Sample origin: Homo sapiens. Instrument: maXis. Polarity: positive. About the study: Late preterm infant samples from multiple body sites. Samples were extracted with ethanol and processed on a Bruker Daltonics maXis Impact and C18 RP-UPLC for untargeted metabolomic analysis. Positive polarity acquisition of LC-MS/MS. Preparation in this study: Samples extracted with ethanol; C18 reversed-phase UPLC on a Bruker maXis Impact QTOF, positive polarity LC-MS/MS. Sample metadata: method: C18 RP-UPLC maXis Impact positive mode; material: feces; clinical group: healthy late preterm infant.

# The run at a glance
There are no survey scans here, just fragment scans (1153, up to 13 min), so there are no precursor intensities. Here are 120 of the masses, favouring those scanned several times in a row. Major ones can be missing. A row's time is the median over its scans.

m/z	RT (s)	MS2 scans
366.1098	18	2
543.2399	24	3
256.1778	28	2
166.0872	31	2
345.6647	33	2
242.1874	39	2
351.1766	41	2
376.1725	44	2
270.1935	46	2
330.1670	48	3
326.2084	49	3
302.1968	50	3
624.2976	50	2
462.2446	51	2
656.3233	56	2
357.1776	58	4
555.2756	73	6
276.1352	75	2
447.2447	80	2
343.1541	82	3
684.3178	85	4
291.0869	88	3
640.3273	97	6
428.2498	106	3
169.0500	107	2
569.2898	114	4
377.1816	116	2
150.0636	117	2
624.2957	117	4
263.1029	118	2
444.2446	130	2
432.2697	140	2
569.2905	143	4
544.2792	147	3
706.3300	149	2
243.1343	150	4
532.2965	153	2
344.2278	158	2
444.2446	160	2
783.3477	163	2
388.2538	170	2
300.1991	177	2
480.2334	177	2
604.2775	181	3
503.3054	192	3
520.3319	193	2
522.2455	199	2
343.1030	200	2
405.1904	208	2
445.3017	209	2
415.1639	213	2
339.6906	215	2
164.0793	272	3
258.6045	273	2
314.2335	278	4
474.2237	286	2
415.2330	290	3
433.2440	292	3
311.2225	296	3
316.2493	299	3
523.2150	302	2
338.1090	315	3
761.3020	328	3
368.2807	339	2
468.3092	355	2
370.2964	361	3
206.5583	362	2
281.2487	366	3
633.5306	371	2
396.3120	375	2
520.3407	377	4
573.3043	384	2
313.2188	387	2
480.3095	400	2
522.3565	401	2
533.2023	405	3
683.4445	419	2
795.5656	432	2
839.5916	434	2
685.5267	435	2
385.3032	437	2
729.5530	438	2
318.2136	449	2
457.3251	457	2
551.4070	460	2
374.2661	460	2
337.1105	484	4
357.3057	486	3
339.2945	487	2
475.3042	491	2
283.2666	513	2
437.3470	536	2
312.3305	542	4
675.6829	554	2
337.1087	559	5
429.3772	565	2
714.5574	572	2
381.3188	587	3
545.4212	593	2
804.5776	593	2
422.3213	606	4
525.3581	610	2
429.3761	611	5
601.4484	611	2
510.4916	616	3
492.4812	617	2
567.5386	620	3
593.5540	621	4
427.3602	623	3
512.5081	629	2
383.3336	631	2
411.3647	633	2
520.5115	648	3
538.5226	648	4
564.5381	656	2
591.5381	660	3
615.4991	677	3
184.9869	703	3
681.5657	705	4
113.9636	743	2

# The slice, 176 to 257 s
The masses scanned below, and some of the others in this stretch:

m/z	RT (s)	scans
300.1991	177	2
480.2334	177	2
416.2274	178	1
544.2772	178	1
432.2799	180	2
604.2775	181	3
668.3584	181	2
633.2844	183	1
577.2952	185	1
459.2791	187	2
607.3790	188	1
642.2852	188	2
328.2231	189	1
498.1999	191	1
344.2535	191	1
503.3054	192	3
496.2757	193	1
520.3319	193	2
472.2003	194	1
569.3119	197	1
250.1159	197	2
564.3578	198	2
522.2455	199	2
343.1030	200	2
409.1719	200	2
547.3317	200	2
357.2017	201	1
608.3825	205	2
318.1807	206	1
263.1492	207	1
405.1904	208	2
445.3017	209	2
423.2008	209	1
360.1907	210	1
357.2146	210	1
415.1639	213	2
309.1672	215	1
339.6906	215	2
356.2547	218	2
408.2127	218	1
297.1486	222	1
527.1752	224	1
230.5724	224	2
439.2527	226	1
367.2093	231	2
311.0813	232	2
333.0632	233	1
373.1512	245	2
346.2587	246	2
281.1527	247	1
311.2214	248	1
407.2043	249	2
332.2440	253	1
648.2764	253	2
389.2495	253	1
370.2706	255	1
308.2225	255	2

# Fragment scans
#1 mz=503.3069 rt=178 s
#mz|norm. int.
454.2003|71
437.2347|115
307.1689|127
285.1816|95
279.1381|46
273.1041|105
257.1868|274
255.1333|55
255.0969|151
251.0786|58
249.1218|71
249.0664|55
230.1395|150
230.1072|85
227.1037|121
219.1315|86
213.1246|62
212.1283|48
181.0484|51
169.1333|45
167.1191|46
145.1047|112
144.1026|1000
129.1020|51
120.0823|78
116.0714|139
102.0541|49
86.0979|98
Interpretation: Tentative composition C22H47O12+. A better scan would help confirm this. Some main peaks are unassigned, so the spectrum may be mixed.

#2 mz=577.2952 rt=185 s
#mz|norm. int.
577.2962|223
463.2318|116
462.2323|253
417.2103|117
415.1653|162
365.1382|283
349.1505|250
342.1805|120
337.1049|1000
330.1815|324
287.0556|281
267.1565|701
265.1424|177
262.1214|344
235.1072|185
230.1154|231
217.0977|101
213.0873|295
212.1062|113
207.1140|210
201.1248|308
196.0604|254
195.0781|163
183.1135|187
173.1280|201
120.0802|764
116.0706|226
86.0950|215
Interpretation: C27H41N6O8+; most likely C27H40N6O8 as [M+H]+. No structure assigned. (p = 0.85).
Peak formulas, by exact mass:
  86.0950 C5H12N+
  116.0706 C5H10NO2+
  120.0802 C8H10N+
  173.1280 C8H17N2O2+
  183.1135 C9H15N2O2+
  195.0781 C9H11N2O3+
  201.1248 C9H17N2O3+
  207.1140 C11H15N2O2+
  212.1062 C14H14NO+
  217.0977 C12H13N2O2+
  235.1072 C12H15N2O3+
  330.1815 C18H24N3O3+
  337.1049 C15H17N2O7+
  462.2323 C22H32N5O6+
  577.2962 precursor
Structure candidates for C27H40N6O8 [M+H]+, most likely first:
  0.12 CC(C)CC(N)C(=O)NC(CO)C(=O)NC(Cc1ccccc1)C(=O)NC(CC(N)=O)C(=O)N1CCCC1C(=O)O (in silico)
  0.88 other

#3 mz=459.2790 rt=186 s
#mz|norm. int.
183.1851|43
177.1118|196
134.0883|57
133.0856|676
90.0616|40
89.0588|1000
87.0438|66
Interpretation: [M+H]+ of C20H42O11, probably decaethylene glycol, OCCOCCOCCOCCOCCOCCOCCOCCOCCOCCO. (p = 0.88).
Peak formulas, by exact mass:
  87.0438 C4H7O2+
  89.0588 C4H9O2+
  133.0856 C6H13O3+
  177.1118 C8H17O4+
Structure candidates for C20H42O11 [M+H]+, most likely first:
  0.88 decaethylene glycol, OCCOCCOCCOCCOCCOCCOCCOCCOCCOCCO
  0.12 other

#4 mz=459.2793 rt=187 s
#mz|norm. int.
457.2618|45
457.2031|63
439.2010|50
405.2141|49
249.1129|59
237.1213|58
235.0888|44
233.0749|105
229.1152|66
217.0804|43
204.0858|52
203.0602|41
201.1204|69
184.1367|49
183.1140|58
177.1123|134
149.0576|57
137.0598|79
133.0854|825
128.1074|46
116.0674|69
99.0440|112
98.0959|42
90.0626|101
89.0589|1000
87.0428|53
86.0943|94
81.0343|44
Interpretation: [M+H]+ of C20H42O11, probably decaethylene glycol, OCCOCCOCCOCCOCCOCCOCCOCCOCCOCCO. (p = 0.81).
Peak formulas, by exact mass:
  81.0343 C5H5O+
  87.0428 C4H7O2+
  89.0589 C4H9O2+
  99.0440 C5H7O2+
  133.0854 C6H13O3+
  137.0598 C8H9O2+
  177.1123 C8H17O4+
  249.1129 C14H17O4+
Structure candidates for C20H42O11 [M+H]+, most likely first:
  0.81 decaethylene glycol, OCCOCCOCCOCCOCCOCCOCCOCCOCCOCCO
  0.19 other

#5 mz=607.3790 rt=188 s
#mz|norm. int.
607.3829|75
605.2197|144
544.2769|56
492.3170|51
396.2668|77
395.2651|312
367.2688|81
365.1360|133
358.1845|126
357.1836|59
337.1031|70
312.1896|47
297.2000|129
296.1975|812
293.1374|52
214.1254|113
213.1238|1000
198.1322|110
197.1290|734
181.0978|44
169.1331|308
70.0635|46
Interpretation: Tentatively CC(C)C(NC(=O)C1CCCN1)C(=O)NC(C(=O)NC(C(=O)N1CCCC1C(=O)N1CCCC1C(=O)O)C(C)C)C(C)C or a related isomer (C30H50N6O7, [M+H]+). (p = 0.62). Class: Polypeptides.
Peak formulas, by exact mass:
  70.0635 C4H8N+
  169.1331 C9H17N2O+
  181.0978 C9H13N2O2+
  197.1290 C10H17N2O2+
  213.1238 C10H17N2O3+
  296.1975 C15H26N3O3+
  337.1031 C15H17N2O7+
  357.1836 C20H25N2O4+
  365.1360 C17H21N2O7+
  492.3170 C25H42N5O5+
  607.3829 precursor

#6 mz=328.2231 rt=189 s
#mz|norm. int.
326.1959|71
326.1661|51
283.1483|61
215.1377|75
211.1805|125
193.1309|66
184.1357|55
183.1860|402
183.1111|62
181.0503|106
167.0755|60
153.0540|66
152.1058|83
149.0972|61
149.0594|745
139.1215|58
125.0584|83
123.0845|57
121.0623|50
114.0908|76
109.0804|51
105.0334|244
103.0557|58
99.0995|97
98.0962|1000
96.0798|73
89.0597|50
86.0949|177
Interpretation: C16H30N3O4+; most likely C16H29N3O4 as [M+H]+. No structure assigned. A better scan would help confirm this. (p = 0.85).
Peak formulas, by exact mass:
  86.0949 C5H12N+
  96.0798 C6H10N+
  98.0962 C6H12N+
  103.0557 C8H7+
  105.0334 C7H5O+
  114.0908 C6H12NO+
  121.0623 C3H9N2O3+
  139.1215 C8H15N2+
  149.0594 C9H9O2+
  149.0972 C10H13O+
  152.1058 C9H14NO+
  153.0540 C8H9O3+
  183.1111 C9H15N2O2+
  183.1860 C11H23N2+
  211.1805 C12H23N2O+
  215.1377 C10H19N2O3+
Structure candidates for C16H29N3O4 [M+H]+, most likely first:
  0.09 Ile-Pro-Val, CCC(C)C(N)C(=O)N1CCCC1C(=O)NC(C(=O)O)C(C)C
  0.03 Leu-Pro-Val, CC(C)CC(N)C(=O)N1CCCC1C(=O)NC(C(=O)O)C(C)C
  0.03 Diprotin B, CC(C)CC(NC(=O)C1CCCN1C(=O)C(N)C(C)C)C(=O)O
  0.85 other

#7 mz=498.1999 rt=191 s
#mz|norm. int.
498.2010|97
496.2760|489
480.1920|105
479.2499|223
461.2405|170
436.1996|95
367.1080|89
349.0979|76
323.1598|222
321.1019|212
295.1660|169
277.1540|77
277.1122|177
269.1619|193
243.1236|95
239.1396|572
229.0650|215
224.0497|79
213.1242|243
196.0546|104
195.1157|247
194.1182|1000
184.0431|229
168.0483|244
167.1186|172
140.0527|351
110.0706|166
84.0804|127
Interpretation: Mass differences fit H2O to 480.1920. Low-mass fragments fit 84.0804 C5H10N+.

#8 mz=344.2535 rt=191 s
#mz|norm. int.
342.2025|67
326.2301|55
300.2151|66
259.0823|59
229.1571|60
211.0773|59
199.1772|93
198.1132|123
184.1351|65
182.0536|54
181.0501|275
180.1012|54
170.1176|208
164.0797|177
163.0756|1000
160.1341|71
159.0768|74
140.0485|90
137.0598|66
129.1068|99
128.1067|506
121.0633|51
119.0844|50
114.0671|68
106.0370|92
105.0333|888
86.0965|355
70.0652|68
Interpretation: C17H34N3O4+; most likely C17H33N3O4 as [M+H]+. No structure assigned. A better scan would help confirm this. (p = 0.91).
Peak formulas, by exact mass:
  70.0652 C4H8N+
  86.0965 C5H12N+
  105.0333 C7H5O+
  114.0671 C4H8N3O+
  119.0844 C9H11+
  128.1067 C7H14NO+
  137.0598 C8H9O2+
  140.0485 C10H6N+
  159.0768 C6H11N2O3+
  160.1341 C8H18NO2+
  163.0756 C10H11O2+
  170.1176 C9H16NO2+
  180.1012 C10H14NO2+
  181.0501 C9H9O4+
  184.1351 C10H18NO2+
  198.1132 C10H16NO3+
  300.2151 C16H30NO4+ (loss of CH4N2)
Structure candidates for C17H33N3O4 [M+H]+, most likely first:
  0.05 Leu-Leu-Val, CC(C)CC(N)C(=O)NC(CC(C)C)C(=O)NC(C(=O)O)C(C)C
  0.03 Ile-Leu-Val, CCC(C)C(N)C(=O)NC(CC(C)C)C(=O)NC(C(=O)O)C(C)C
  0.03 Leu-Ile-Val, CCC(C)C(NC(=O)C(N)CC(C)C)C(=O)NC(C(=O)O)C(C)C
  0.89 other

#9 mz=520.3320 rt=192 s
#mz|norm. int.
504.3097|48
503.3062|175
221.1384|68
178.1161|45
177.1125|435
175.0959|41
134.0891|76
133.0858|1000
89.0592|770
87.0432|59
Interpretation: C22H46O12, seen as [M+NH4]+. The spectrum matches undecaethylene glycol, OCCOCCOCCOCCOCCOCCOCCOCCOCCOCCOCCO (MSI level 2).
Peak formulas, by exact mass:
  87.0432 C4H7O2+
  89.0592 C4H9O2+
  133.0858 C6H13O3+
  175.0959 C8H15O4+
  177.1125 C8H17O4+
  221.1384 C10H21O5+
  503.3062 C22H47O12+ (loss of NH3)

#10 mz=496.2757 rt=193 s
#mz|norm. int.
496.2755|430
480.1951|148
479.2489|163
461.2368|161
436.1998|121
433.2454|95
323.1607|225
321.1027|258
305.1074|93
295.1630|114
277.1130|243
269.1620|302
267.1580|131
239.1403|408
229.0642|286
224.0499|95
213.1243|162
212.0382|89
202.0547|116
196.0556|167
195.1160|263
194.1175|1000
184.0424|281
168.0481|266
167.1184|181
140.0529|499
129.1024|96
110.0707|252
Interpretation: Mass differences fit NH3 to 479.2489, H2O + NH3 to 461.2368.

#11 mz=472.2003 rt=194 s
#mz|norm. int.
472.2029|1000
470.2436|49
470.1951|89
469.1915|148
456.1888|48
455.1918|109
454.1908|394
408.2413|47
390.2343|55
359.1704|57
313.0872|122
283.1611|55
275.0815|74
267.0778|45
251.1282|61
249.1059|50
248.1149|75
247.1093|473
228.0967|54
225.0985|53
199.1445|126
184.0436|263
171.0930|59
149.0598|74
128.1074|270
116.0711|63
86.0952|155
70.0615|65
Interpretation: Mass differences fit H2O to 454.1908. Low-mass fragments fit 116.0711 C5H10NO2+, 86.0952 C5H12N+. Often a marker: 86.0952 (leucine or isoleucine immonium); isomers are possible.

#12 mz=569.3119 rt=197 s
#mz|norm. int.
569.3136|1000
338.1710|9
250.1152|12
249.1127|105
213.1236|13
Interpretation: [M+Na]+ of C24H50O13; best candidate, uncertain: dodecaethylene glycol, OCCOCCOCCOCCOCCOCCOCCOCCOCCOCCOCCOCCO. Another ion of the same compound would help confirm this. (p = 0.67)

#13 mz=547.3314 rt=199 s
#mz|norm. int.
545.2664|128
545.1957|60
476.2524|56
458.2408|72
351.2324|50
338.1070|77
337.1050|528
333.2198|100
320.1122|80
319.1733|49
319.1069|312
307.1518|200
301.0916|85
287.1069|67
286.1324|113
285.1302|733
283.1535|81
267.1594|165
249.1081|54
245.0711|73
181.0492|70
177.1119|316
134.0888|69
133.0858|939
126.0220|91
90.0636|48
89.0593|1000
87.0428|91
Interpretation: Comes out with scan 12, and together they fit one molecule, C24H50O13, as [M+Na]+ there and [M+H]+ here. [M+H]+ of C24H50O13, probably dodecaethylene glycol, OCCOCCOCCOCCOCCOCCOCCOCCOCCOCCOCCOCCO. (p = 0.76). Class: Organooxygen compounds.
Peak formulas, by exact mass:
  87.0428 C4H7O2+
  89.0593 C4H9O2+
  133.0858 C6H13O3+
  177.1119 C8H17O4+
  181.0492 C9H9O4+
  267.1594 C15H23O4+
  283.1535 C15H23O5+
Structure candidates for C24H50O13 [M+H]+, most likely first:
  0.76 dodecaethylene glycol, OCCOCCOCCOCCOCCOCCOCCOCCOCCOCCOCCOCCO
  0.24 other

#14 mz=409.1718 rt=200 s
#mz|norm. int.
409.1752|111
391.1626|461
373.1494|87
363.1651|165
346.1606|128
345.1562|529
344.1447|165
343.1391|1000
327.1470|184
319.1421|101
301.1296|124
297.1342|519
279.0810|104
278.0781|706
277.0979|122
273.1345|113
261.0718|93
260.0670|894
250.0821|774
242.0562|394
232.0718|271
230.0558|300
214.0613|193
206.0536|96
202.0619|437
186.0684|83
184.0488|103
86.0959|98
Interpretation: Formula candidates: C18H25N4O7+, score 0.52. The first would be C18H24N4O7 as [M+H]+. Under C18H25N4O7+: fragment formulas: 391.1626 C18H23N4O6+, 373.1494 C18H21N4O5+, 363.1651 C17H23N4O5+, 345.1562 C17H21N4O4+, 343.1391 C17H19N4O4+, 319.1421 C15H19N4O4+, 278.0781 C12H12N3O5+, 277.0979 C17H13N2O2+, 260.0670 C12H10N3O4+, 250.0821 C11H12N3O4+, 232.0718 C11H10N3O3+, 230.0558 C11H8N3O3+, 214.0613 C11H8N3O2+, 202.0619 C10H8N3O2+, 86.0959 C5H12N+. Mass differences fit H2O to 391.1626, CH2O2 to 363.1651, CH2O2 + H2O to 345.1562.

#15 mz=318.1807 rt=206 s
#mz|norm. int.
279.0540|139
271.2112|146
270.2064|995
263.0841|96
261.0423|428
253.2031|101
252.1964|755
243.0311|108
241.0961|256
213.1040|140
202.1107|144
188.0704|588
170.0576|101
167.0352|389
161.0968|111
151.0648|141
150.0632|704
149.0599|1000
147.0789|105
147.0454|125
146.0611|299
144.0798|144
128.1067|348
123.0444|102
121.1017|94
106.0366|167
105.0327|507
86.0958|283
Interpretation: Low-mass fragments fit 121.1017 C9H13+, 86.0958 C5H12N+. Often a marker: 86.0958 (leucine or isoleucine immonium); isomers are possible.

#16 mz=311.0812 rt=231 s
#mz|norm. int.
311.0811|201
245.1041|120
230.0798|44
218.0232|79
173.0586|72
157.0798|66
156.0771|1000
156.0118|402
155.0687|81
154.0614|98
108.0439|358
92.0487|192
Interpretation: [M+H]+ of C12H14N4O4S, probably Sulfadimethoxine, COc1cc(NS(=O)(=O)c2ccc(N)cc2)nc(OC)n1. (p = 0.79).
Peak formulas, by exact mass:
  92.0487 C6H6N+
  108.0439 C6H6NO+
  154.0614 C6H8N3O2+
  156.0118 C6H6NO2S+
  156.0771 C6H10N3O2+
  218.0232 C6H8N3O4S+ (loss of C6H7N)
  245.1041 C12H13N4O2+ (loss of H2O2S)
  311.0811 precursor
Structure candidates for C12H14N4O4S [M+H]+, most likely first:
  0.79 Sulfadimethoxine, COc1cc(NS(=O)(=O)c2ccc(N)cc2)nc(OC)n1
  0.09 sulphamoprine, COc1cc(OC)nc(NS(=O)(=O)c2ccc(N)cc2)n1
  0.05 Sulfadoxine, COc1ncnc(NS(=O)(=O)c2ccc(N)cc2)c1OC
  0.07 other

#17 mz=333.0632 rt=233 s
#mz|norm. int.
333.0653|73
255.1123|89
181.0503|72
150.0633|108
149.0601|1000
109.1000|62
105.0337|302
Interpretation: Elutes with scan 16, and together they fit one molecule, C12H14N4O4S, as [M+H]+ there and [M+Na]+ here. [M+Na]+ of C12H14N4O4S, probably Sulfadimethoxine, COc1cc(NS(=O)(=O)c2ccc(N)cc2)nc(OC)n1. Another ion of the same compound would help confirm this. (p = 0.74).
Peak formulas, by exact mass:
  105.0337 C7H5O+
  149.0601 C9H9O2+
  333.0653 precursor

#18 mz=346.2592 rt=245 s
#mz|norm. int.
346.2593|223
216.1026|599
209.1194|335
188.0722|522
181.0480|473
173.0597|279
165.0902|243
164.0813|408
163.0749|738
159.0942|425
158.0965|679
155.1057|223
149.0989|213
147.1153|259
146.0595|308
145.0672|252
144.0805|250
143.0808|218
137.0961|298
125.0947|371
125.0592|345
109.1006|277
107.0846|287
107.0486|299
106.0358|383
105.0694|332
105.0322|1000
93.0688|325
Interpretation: C18H36NO5+; most likely C18H35NO5 as [M+H]+. No structure assigned. A better scan would help confirm this. (p = 0.75).
Peak formulas, by exact mass:
  93.0688 C7H9+
  105.0322 C7H5O+
  105.0694 C8H9+
  107.0486 C7H7O+
  107.0846 C8H11+
  109.1006 C8H13+
  125.0592 C7H9O2+
  125.0947 C8H13O+
  137.0961 C9H13O+
  144.0805 C10H10N+
  146.0595 C9H8NO+
  147.1153 C11H15+
  155.1057 C9H15O2+
  158.0965 C11H12N+
  163.0749 C10H11O2+
  165.0902 C10H13O2+
  346.2593 precursor

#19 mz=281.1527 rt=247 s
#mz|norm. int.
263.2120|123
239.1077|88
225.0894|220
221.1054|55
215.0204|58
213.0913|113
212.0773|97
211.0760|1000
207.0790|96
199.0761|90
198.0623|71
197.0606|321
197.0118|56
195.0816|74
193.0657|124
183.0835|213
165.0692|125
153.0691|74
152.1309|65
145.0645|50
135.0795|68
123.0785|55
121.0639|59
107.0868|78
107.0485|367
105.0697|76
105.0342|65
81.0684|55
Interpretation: C19H21O2+; most likely C19H20O2 as [M+H]+. No structure assigned. (p = 0.75).
Peak formulas, by exact mass:
  81.0684 C6H9+
  105.0342 C7H5O+
  105.0697 C8H9+
  107.0485 C7H7O+
  107.0868 C8H11+
  121.0639 C8H9O+
  135.0795 C9H11O+
  145.0645 C10H9O+
  153.0691 C12H9+
  165.0692 C13H9+
  193.0657 C14H9O+ (loss of C5H12O)
  195.0816 C14H11O+ (loss of C5H10O)
  197.0606 C13H9O2+ (loss of C6H12)
  199.0761 C13H11O2+ (loss of C6H10)
  207.0790 C15H11O+ (loss of C4H10O)
  211.0760 C14H11O2+ (loss of C5H10)
  213.0913 C14H13O2+ (loss of C5H8)
  225.0894 C15H13O2+ (loss of C4H8)
  239.1077 C16H15O2+ (loss of C3H6)
Structure candidates for C19H20O2 [M+H]+, most likely first:
  0.07 Oc1ccc2cc1-c1cc(ccc1O)CCCC=CCC2 (in silico)
  0.04 Oc1ccc2cc1Oc1ccc(cc1)CCCC=CCC2
  0.89 other

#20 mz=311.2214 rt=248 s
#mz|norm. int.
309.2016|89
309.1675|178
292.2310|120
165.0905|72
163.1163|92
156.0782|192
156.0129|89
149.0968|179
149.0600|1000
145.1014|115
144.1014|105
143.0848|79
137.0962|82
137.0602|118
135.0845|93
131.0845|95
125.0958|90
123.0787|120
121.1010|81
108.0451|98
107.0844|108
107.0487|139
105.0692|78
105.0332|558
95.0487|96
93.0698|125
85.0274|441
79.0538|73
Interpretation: Tentative composition C18H31O4+. (p = 0.56).
Peak formulas, by exact mass:
  79.0538 C6H7+
  85.0274 C4H5O2+
  93.0698 C7H9+
  95.0487 C6H7O+
  105.0332 C7H5O+
  105.0692 C8H9+
  107.0487 C7H7O+
  107.0844 C8H11+
  121.1010 C9H13+
  125.0958 C8H13O+
  131.0845 C10H11+
  137.0602 C8H9O2+
  137.0962 C9H13O+
  143.0848 C11H11+
  145.1014 C11H13+
  149.0600 C9H9O2+
  149.0968 C10H13O+
  165.0905 C10H13O2+

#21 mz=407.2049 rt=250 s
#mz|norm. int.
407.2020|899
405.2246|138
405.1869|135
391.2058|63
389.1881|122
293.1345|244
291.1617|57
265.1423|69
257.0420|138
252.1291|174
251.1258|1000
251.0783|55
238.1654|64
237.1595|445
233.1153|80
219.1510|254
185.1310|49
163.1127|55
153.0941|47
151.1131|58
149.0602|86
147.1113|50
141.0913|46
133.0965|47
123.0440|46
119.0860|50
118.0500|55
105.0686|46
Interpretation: Tentative composition C22H31O7+. A better scan would help confirm this.

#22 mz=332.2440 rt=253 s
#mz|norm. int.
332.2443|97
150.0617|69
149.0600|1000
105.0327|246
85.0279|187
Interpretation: The ion is C17H34NO5+. A better scan would help confirm this. (p = 0.98).
Peak formulas, by exact mass:
  85.0279 C4H5O2+
  105.0327 C7H5O+
  149.0600 C9H9O2+
  332.2443 precursor

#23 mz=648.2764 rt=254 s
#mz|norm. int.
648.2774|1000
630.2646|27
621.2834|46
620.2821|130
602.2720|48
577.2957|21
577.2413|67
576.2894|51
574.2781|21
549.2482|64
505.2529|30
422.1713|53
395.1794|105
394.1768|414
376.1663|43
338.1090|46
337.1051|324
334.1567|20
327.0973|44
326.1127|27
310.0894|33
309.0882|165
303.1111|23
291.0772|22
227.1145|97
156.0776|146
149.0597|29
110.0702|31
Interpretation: Formula candidates: C31H42N3O12+, score 0.21. Mass differences fit CO to 620.2821, CH2O2 to 602.2720.

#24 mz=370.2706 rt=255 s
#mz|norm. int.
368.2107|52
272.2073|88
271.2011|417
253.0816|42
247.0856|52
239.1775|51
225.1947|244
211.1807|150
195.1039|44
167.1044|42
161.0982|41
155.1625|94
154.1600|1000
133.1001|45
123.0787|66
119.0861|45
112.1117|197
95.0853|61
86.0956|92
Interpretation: Tentative composition C19H36N3O4+. (p = 0.76).
Peak formulas, by exact mass:
  86.0956 C5H12N+
  95.0853 C7H11+
  112.1117 C7H14N+
  119.0861 C9H11+
  133.1001 C10H13+
  154.1600 C10H20N+
  167.1044 C5H15N2O4+
  211.1807 C12H23N2O+
  225.1947 C13H25N2O+
  271.2011 C14H27N2O3+ (loss of C5H9NO)

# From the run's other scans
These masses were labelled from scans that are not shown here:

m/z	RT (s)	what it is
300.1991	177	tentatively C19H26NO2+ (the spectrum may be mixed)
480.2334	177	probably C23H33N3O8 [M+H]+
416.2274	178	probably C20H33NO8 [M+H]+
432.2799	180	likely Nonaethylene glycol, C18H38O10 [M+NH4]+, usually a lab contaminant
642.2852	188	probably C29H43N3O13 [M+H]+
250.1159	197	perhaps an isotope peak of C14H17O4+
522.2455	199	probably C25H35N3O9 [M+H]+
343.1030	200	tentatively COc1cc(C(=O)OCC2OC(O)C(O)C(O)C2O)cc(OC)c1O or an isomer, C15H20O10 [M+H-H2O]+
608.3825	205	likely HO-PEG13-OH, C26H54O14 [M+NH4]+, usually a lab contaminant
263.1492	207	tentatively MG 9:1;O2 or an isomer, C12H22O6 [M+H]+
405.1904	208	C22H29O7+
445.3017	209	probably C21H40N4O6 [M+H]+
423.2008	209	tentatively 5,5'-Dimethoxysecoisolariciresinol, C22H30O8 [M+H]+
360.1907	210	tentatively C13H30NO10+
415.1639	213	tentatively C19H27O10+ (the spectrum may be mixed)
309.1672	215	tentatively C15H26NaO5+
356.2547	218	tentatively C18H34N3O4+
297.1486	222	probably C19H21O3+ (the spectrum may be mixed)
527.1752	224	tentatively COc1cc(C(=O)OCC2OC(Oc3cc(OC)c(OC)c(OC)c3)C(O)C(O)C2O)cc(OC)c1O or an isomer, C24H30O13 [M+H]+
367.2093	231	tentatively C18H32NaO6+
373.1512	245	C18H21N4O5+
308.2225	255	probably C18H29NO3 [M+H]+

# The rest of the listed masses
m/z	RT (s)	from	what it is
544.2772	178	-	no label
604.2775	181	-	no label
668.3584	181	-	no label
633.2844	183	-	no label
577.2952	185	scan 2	probably C27H40N6O8 [M+H]+
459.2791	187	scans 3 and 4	likely decaethylene glycol, C20H42O11 [M+H]+, usually a lab contaminant
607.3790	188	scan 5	tentatively CC(C)C(NC(=O)C1CCCN1)C(=O)NC(C(=O)NC(C(=O)N1CCCC1C(=O)N1CCCC1C(=O)O)C(C)C)C(C)C or an isomer, C30H50N6O7 [M+H]+
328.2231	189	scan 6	probably C16H29N3O4 [M+H]+
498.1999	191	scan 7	no label
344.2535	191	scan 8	probably C17H33N3O4 [M+H]+
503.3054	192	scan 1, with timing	probably [M+H]+ of the molecule that gives 520.3319 (putatively undecaethylene glycol), usually a lab contaminant
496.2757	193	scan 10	no label
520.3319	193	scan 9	putatively undecaethylene glycol, C22H46O12 [M+NH4]+, usually a lab contaminant
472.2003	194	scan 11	no label
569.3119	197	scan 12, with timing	probably [M+Na]+ of the molecule that gives 547.3317 (likely dodecaethylene glycol), usually a lab contaminant
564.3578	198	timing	probably [M+NH4]+ of the molecule that gives 547.3317 (likely dodecaethylene glycol), usually a lab contaminant
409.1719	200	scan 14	no label
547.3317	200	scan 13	likely dodecaethylene glycol, C24H50O13 [M+H]+, usually a lab contaminant
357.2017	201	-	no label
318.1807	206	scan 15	no label
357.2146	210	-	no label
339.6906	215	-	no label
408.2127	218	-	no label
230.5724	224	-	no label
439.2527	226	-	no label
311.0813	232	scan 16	likely Sulfadimethoxine, C12H14N4O4S [M+H]+, often an added standard
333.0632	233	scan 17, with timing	probably [M+Na]+ of the molecule that gives 311.0813 (likely Sulfadimethoxine), often an added standard
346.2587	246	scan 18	probably C18H35NO5 [M+H]+
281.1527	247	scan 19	probably C19H20O2 [M+H]+
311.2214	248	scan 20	tentatively C18H31O4+
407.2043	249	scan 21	tentatively C22H31O7+
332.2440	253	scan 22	probably C17H34NO5+
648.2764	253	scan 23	no label
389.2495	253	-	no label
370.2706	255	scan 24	tentatively C19H36N3O4+

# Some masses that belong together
- At 193 s, 2 masses probably come from one molecule, putatively undecaethylene glycol (C22H46O12), usually a lab contaminant: 520.3319 [M+NH4]+ and 503.3054 [M+H]+.
- At 200 s, 3 masses probably come from one molecule, likely dodecaethylene glycol (C24H50O13), usually a lab contaminant: 547.3317 [M+H]+, 569.3119 [M+Na]+ and 564.3578 [M+NH4]+.
- At 232 s, 2 masses probably come from one molecule, likely Sulfadimethoxine (C12H14N4O4S), often an added standard: 311.0813 [M+H]+ and 333.0632 [M+Na]+.